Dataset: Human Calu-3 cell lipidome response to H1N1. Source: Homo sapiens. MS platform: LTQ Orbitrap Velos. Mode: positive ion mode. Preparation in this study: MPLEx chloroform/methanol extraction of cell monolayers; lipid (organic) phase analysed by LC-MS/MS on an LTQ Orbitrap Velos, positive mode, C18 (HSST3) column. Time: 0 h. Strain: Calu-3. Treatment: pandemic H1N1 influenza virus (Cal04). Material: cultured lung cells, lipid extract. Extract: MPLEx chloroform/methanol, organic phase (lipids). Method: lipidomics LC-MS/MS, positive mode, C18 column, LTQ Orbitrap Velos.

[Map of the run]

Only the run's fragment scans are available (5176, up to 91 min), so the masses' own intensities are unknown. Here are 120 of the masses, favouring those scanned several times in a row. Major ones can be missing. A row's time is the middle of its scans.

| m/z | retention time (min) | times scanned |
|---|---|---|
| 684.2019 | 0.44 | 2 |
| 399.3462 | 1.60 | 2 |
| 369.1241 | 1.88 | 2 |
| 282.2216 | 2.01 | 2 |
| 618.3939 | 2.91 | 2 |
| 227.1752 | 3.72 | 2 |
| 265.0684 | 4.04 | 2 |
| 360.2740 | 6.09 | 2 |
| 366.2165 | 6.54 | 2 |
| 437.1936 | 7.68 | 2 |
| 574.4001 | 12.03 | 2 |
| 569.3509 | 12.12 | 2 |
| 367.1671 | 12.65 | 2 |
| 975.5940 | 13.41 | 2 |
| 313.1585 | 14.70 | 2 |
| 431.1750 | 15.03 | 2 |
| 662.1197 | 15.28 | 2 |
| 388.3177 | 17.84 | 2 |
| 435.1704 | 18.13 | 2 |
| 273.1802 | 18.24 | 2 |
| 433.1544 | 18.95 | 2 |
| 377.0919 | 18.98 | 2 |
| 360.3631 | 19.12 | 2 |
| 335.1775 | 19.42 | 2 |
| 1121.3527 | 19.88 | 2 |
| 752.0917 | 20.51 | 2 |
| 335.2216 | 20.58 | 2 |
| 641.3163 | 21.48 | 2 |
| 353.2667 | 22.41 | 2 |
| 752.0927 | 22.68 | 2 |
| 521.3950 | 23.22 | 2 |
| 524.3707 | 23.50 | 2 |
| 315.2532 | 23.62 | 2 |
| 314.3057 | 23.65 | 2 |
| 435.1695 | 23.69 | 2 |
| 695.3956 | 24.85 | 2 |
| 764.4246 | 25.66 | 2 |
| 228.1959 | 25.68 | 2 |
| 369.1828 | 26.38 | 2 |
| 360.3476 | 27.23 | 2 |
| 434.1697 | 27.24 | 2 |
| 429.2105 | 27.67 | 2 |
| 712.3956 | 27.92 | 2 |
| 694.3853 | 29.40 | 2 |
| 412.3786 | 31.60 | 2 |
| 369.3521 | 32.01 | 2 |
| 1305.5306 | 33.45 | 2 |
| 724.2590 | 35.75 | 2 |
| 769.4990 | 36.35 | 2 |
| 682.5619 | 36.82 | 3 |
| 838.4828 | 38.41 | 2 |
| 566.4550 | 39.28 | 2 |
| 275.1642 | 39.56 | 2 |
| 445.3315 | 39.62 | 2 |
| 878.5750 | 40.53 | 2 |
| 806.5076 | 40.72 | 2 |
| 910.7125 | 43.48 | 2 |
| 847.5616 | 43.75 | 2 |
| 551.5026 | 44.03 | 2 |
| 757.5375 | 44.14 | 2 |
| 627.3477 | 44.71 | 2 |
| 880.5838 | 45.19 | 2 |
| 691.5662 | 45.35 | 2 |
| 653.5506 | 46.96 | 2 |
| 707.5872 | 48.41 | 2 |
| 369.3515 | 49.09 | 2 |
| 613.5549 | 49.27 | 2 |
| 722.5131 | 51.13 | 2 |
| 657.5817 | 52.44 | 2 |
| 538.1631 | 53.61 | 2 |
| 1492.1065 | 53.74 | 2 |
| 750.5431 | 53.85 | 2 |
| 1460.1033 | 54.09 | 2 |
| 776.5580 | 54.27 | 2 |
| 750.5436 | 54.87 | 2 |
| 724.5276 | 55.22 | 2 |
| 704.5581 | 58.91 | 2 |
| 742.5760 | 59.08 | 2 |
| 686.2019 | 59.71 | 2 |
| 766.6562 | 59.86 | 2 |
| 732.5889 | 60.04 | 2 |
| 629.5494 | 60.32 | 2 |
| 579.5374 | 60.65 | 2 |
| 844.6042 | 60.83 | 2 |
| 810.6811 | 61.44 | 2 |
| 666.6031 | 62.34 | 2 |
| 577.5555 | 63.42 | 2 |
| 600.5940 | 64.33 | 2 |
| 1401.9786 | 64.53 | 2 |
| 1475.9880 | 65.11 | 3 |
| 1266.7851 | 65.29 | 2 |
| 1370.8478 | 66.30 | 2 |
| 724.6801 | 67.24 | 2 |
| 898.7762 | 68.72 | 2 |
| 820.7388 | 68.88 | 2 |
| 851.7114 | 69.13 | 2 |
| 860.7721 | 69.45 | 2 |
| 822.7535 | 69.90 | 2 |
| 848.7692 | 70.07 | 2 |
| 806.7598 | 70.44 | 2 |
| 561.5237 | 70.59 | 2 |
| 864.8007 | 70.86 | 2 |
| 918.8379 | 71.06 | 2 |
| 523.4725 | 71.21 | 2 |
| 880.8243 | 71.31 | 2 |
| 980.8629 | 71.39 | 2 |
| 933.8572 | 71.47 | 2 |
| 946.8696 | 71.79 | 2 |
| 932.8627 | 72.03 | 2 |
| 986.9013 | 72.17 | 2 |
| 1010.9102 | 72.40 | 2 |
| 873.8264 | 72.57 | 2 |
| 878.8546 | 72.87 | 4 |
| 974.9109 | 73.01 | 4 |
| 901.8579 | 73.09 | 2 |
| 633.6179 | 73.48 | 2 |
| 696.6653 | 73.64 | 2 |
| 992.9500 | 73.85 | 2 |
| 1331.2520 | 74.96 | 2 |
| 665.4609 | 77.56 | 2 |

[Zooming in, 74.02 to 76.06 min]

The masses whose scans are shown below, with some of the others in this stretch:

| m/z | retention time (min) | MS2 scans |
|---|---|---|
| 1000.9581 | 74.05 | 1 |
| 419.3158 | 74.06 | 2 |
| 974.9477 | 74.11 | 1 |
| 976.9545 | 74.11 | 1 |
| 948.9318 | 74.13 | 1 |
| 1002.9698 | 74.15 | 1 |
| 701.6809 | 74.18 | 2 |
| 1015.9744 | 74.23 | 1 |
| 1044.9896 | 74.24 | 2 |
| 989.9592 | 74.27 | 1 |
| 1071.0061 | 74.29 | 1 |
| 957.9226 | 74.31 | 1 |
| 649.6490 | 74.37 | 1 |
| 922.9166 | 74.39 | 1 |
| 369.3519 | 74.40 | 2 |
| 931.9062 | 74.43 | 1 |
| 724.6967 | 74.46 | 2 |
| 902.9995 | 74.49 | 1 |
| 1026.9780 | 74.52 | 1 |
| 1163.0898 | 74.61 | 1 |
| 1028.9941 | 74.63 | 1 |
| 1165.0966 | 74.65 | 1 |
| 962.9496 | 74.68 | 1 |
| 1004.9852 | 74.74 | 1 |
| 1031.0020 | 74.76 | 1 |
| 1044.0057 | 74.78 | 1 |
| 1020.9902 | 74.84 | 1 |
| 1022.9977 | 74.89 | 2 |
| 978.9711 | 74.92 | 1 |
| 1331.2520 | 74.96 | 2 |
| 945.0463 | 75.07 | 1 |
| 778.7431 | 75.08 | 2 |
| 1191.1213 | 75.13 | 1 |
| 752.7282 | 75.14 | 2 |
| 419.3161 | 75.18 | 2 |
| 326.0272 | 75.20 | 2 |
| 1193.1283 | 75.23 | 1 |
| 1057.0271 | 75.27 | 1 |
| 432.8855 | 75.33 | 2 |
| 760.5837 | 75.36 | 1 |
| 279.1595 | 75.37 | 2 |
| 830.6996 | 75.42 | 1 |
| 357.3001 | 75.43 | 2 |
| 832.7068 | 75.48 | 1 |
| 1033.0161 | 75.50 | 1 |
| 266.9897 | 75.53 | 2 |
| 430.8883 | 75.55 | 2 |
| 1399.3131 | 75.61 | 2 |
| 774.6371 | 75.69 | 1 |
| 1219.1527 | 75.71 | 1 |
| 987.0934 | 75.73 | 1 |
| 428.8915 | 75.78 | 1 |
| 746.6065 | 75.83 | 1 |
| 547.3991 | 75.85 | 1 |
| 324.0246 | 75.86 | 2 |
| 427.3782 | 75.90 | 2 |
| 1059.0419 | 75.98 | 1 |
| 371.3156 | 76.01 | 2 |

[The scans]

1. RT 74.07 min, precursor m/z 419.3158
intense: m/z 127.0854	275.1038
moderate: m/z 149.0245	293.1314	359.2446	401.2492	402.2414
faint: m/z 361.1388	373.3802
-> Composition C26H43O4+; not identified further. This scan alone may not settle the call. Some main peaks are unassigned, so the spectrum may be mixed.

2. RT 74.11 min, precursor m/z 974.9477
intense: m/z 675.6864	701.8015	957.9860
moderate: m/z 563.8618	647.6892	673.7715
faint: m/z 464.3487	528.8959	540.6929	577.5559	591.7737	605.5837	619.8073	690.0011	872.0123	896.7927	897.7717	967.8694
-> Ion formula probably C63H124NO5+.

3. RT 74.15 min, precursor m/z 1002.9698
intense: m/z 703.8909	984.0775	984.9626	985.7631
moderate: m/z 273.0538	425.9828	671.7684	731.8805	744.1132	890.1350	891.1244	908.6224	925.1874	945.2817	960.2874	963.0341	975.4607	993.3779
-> Ion formula probably C65H126NO5+. What was isolated is the M+2 isotope of that ion.

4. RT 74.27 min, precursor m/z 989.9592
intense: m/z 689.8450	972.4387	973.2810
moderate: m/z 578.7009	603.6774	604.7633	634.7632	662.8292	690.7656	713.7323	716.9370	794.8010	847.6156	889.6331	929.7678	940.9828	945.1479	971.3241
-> Ion formula probably C63H125N2O5+. Another ion of the same compound would help confirm this.

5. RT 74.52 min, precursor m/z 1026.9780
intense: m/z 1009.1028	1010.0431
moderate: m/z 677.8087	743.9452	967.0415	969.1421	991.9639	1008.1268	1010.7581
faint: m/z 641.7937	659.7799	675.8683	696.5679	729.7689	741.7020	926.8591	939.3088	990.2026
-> Ion formula probably C67H128NO5+. Another ion of the same compound would help confirm this.

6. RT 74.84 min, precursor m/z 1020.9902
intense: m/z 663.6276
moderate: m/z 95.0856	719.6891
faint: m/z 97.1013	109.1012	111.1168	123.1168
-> Assigned product ions: 719.6891 C47H91O4+, 663.6276 C43H83O4+, 97.1013 C7H13+, 95.0856 C7H11+. triacylglycerol; TG 62:0; C65H126O6; [M+NH4]+.

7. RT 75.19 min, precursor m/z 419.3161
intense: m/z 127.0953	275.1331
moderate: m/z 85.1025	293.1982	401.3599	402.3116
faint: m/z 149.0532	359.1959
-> Ion formula probably C26H43O4+. This scan alone may not settle the call. Some main peaks are unassigned, so the spectrum may be mixed.

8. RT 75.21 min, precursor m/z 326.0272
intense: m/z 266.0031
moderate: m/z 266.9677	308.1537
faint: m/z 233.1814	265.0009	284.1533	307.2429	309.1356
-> Reads as inorganic or metal-containing ion. This scan alone may not settle the call.

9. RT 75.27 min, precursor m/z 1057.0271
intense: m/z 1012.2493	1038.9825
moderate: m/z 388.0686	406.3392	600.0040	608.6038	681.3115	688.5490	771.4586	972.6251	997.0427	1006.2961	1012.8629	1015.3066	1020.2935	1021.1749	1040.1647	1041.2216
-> Ion formula probably C69H134NO5+. This scan alone may not settle the call.

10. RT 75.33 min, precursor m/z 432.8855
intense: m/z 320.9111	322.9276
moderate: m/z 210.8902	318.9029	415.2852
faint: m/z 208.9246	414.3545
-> Reads as inorganic or metal-containing ion.

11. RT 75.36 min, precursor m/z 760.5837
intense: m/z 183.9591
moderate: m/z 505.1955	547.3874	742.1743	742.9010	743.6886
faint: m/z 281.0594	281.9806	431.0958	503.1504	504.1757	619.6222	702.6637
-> Ion formula probably C42H83NO8P+. This scan alone may not settle the call. Some main peaks are unassigned, so the spectrum may be mixed.

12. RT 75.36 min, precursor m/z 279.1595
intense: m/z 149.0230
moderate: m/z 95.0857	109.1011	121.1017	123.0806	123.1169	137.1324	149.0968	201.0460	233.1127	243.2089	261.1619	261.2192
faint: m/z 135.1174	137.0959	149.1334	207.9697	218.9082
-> Assigned product ions: 149.0230 C8H5O3+, 95.0857 C7H11+. Ion C16H23O4+, likely [M+H]+ of C16H22O4; structure open.

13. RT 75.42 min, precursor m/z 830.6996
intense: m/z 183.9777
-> Ion formula probably C48H97NO7P+. This scan alone may not settle the call.

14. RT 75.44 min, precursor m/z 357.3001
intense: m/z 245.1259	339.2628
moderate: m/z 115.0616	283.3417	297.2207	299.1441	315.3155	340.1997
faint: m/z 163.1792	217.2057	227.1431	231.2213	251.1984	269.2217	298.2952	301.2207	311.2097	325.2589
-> Ion formula probably C21H41O4+. This scan alone may not settle the call. Some main peaks are unassigned, so the spectrum may be mixed.

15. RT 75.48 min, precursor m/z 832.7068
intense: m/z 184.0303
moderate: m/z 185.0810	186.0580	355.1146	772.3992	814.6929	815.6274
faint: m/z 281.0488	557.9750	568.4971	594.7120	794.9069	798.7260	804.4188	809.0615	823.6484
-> Ion formula probably C48H97NO7P+. What was isolated is the M+2 isotope of that ion.

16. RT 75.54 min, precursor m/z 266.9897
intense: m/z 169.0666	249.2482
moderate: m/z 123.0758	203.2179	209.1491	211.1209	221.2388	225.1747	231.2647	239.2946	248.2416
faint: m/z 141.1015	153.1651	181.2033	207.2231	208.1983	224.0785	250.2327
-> Reads as inorganic or metal-containing ion. This scan alone may not settle the call.

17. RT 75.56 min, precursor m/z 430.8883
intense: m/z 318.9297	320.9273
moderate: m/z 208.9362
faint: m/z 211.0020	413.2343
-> Reads as inorganic or metal-containing ion.

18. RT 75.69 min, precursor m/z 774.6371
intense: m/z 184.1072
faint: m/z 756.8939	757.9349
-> Ion formula probably C44H89NO7P+. This scan alone may not settle the call.

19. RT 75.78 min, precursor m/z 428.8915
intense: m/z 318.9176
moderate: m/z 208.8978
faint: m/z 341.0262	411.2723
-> Composition C9H16Cl6O4P+; not identified further. This scan alone may not settle the call. Some main peaks are unassigned, so the spectrum may be mixed.

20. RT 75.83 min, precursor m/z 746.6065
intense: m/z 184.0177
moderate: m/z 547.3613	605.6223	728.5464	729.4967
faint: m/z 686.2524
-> Ion formula probably C42H85NO7P+. This scan alone may not settle the call. Some main peaks are unassigned, so the spectrum may be mixed.

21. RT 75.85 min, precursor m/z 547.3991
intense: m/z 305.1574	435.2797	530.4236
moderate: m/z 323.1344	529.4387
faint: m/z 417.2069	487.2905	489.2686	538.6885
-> Composition C33H55O6+; not identified further. This scan alone may not settle the call. Some main peaks are unassigned, so the spectrum may be mixed.

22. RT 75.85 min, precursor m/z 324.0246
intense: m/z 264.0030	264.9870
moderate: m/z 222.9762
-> Precursor loses C2H4O2 to 264.0030. Ranked ion formulas (unconfirmed): C8H16KNO8P+, score 0.41. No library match.

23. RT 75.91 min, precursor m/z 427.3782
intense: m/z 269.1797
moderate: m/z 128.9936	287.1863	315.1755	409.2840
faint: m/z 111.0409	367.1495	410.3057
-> Composition C26H51O4+; not identified further. This scan alone may not settle the call. Some main peaks are unassigned, so the spectrum may be mixed.

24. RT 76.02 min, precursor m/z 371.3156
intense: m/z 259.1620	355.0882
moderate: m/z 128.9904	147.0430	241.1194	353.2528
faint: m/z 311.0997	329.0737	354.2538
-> Composition C22H43O4+; not identified further. This scan alone may not settle the call. Some main peaks are unassigned, so the spectrum may be mixed.

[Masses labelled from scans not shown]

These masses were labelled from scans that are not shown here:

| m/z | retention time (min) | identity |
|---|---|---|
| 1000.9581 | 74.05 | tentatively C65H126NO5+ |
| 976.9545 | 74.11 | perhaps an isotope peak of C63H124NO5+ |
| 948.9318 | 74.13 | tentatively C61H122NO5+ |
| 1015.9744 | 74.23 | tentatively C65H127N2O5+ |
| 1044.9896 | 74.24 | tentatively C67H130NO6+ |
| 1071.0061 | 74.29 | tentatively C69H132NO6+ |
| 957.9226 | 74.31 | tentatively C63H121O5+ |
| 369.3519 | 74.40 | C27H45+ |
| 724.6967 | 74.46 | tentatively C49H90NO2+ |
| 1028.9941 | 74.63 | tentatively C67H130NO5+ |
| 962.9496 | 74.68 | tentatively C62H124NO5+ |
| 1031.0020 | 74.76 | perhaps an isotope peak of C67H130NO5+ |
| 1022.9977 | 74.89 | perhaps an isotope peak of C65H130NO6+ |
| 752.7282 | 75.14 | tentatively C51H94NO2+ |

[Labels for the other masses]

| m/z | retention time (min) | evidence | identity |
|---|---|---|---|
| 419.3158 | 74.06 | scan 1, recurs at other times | probably C26H43O4+ (the spectrum may be mixed) (perhaps background, or a peak's tail) |
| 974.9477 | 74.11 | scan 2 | tentatively C63H124NO5+ |
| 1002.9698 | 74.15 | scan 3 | perhaps an isotope peak of C65H126NO5+ |
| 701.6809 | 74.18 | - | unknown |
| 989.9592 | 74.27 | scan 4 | tentatively C63H125N2O5+ |
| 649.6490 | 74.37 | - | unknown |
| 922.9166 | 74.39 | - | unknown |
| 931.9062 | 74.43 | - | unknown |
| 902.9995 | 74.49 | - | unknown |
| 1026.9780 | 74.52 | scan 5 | tentatively C67H128NO5+ |
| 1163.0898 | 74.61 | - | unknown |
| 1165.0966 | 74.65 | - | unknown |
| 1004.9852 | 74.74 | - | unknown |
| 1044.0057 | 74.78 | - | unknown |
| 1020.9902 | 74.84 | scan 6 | TG 62:0, C65H126O6 [M+NH4]+ |
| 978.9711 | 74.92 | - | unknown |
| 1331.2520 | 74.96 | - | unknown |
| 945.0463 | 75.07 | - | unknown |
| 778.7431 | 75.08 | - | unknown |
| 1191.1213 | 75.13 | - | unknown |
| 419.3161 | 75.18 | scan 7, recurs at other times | tentatively C26H43O4+ (the spectrum may be mixed) (perhaps background, or a peak's tail) |
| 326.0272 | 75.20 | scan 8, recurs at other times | probably an inorganic or metal-containing ion (perhaps background, or a peak's tail) |
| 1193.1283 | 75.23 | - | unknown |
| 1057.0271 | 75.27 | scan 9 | tentatively C69H134NO5+ |
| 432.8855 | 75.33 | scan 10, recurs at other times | probably an inorganic or metal-containing ion (perhaps background, or a peak's tail) |
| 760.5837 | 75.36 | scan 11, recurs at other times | tentatively C42H83NO8P+ (the spectrum may be mixed) (perhaps background, or a peak's tail) |
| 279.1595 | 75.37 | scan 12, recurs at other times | probably C16H22O4 [M+H]+ (perhaps background, or a peak's tail) |
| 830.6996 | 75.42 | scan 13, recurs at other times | tentatively C48H97NO7P+ (perhaps background, or a peak's tail) |
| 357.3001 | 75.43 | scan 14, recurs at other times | tentatively C21H41O4+ (the spectrum may be mixed) (perhaps background, or a peak's tail) |
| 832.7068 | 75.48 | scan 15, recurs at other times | perhaps an isotope peak of C48H97NO7P+ (perhaps background, or a peak's tail) |
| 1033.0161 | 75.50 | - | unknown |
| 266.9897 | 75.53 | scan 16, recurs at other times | probably an inorganic or metal-containing ion (perhaps background, or a peak's tail) |
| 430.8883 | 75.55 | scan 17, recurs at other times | probably an inorganic or metal-containing ion (perhaps background, or a peak's tail) |
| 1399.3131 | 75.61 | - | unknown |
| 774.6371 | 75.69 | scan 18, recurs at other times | tentatively C44H89NO7P+ (perhaps background, or a peak's tail) |
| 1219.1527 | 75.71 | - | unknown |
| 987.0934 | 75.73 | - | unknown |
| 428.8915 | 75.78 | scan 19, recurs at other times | probably C9H16Cl6O4P+ (the spectrum may be mixed) (perhaps background, or a peak's tail) |
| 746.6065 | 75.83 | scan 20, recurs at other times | tentatively C42H85NO7P+ (the spectrum may be mixed) (perhaps background, or a peak's tail) |
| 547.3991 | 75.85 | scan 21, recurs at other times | probably C33H55O6+ (the spectrum may be mixed) (perhaps background, or a peak's tail) |
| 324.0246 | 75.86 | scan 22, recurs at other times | unknown (perhaps background, or a peak's tail) |
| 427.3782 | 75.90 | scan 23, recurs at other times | probably C26H51O4+ (the spectrum may be mixed) (perhaps background, or a peak's tail) |
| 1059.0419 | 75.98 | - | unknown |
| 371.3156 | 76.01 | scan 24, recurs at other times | probably C22H43O4+ (the spectrum may be mixed) (perhaps background, or a peak's tail) |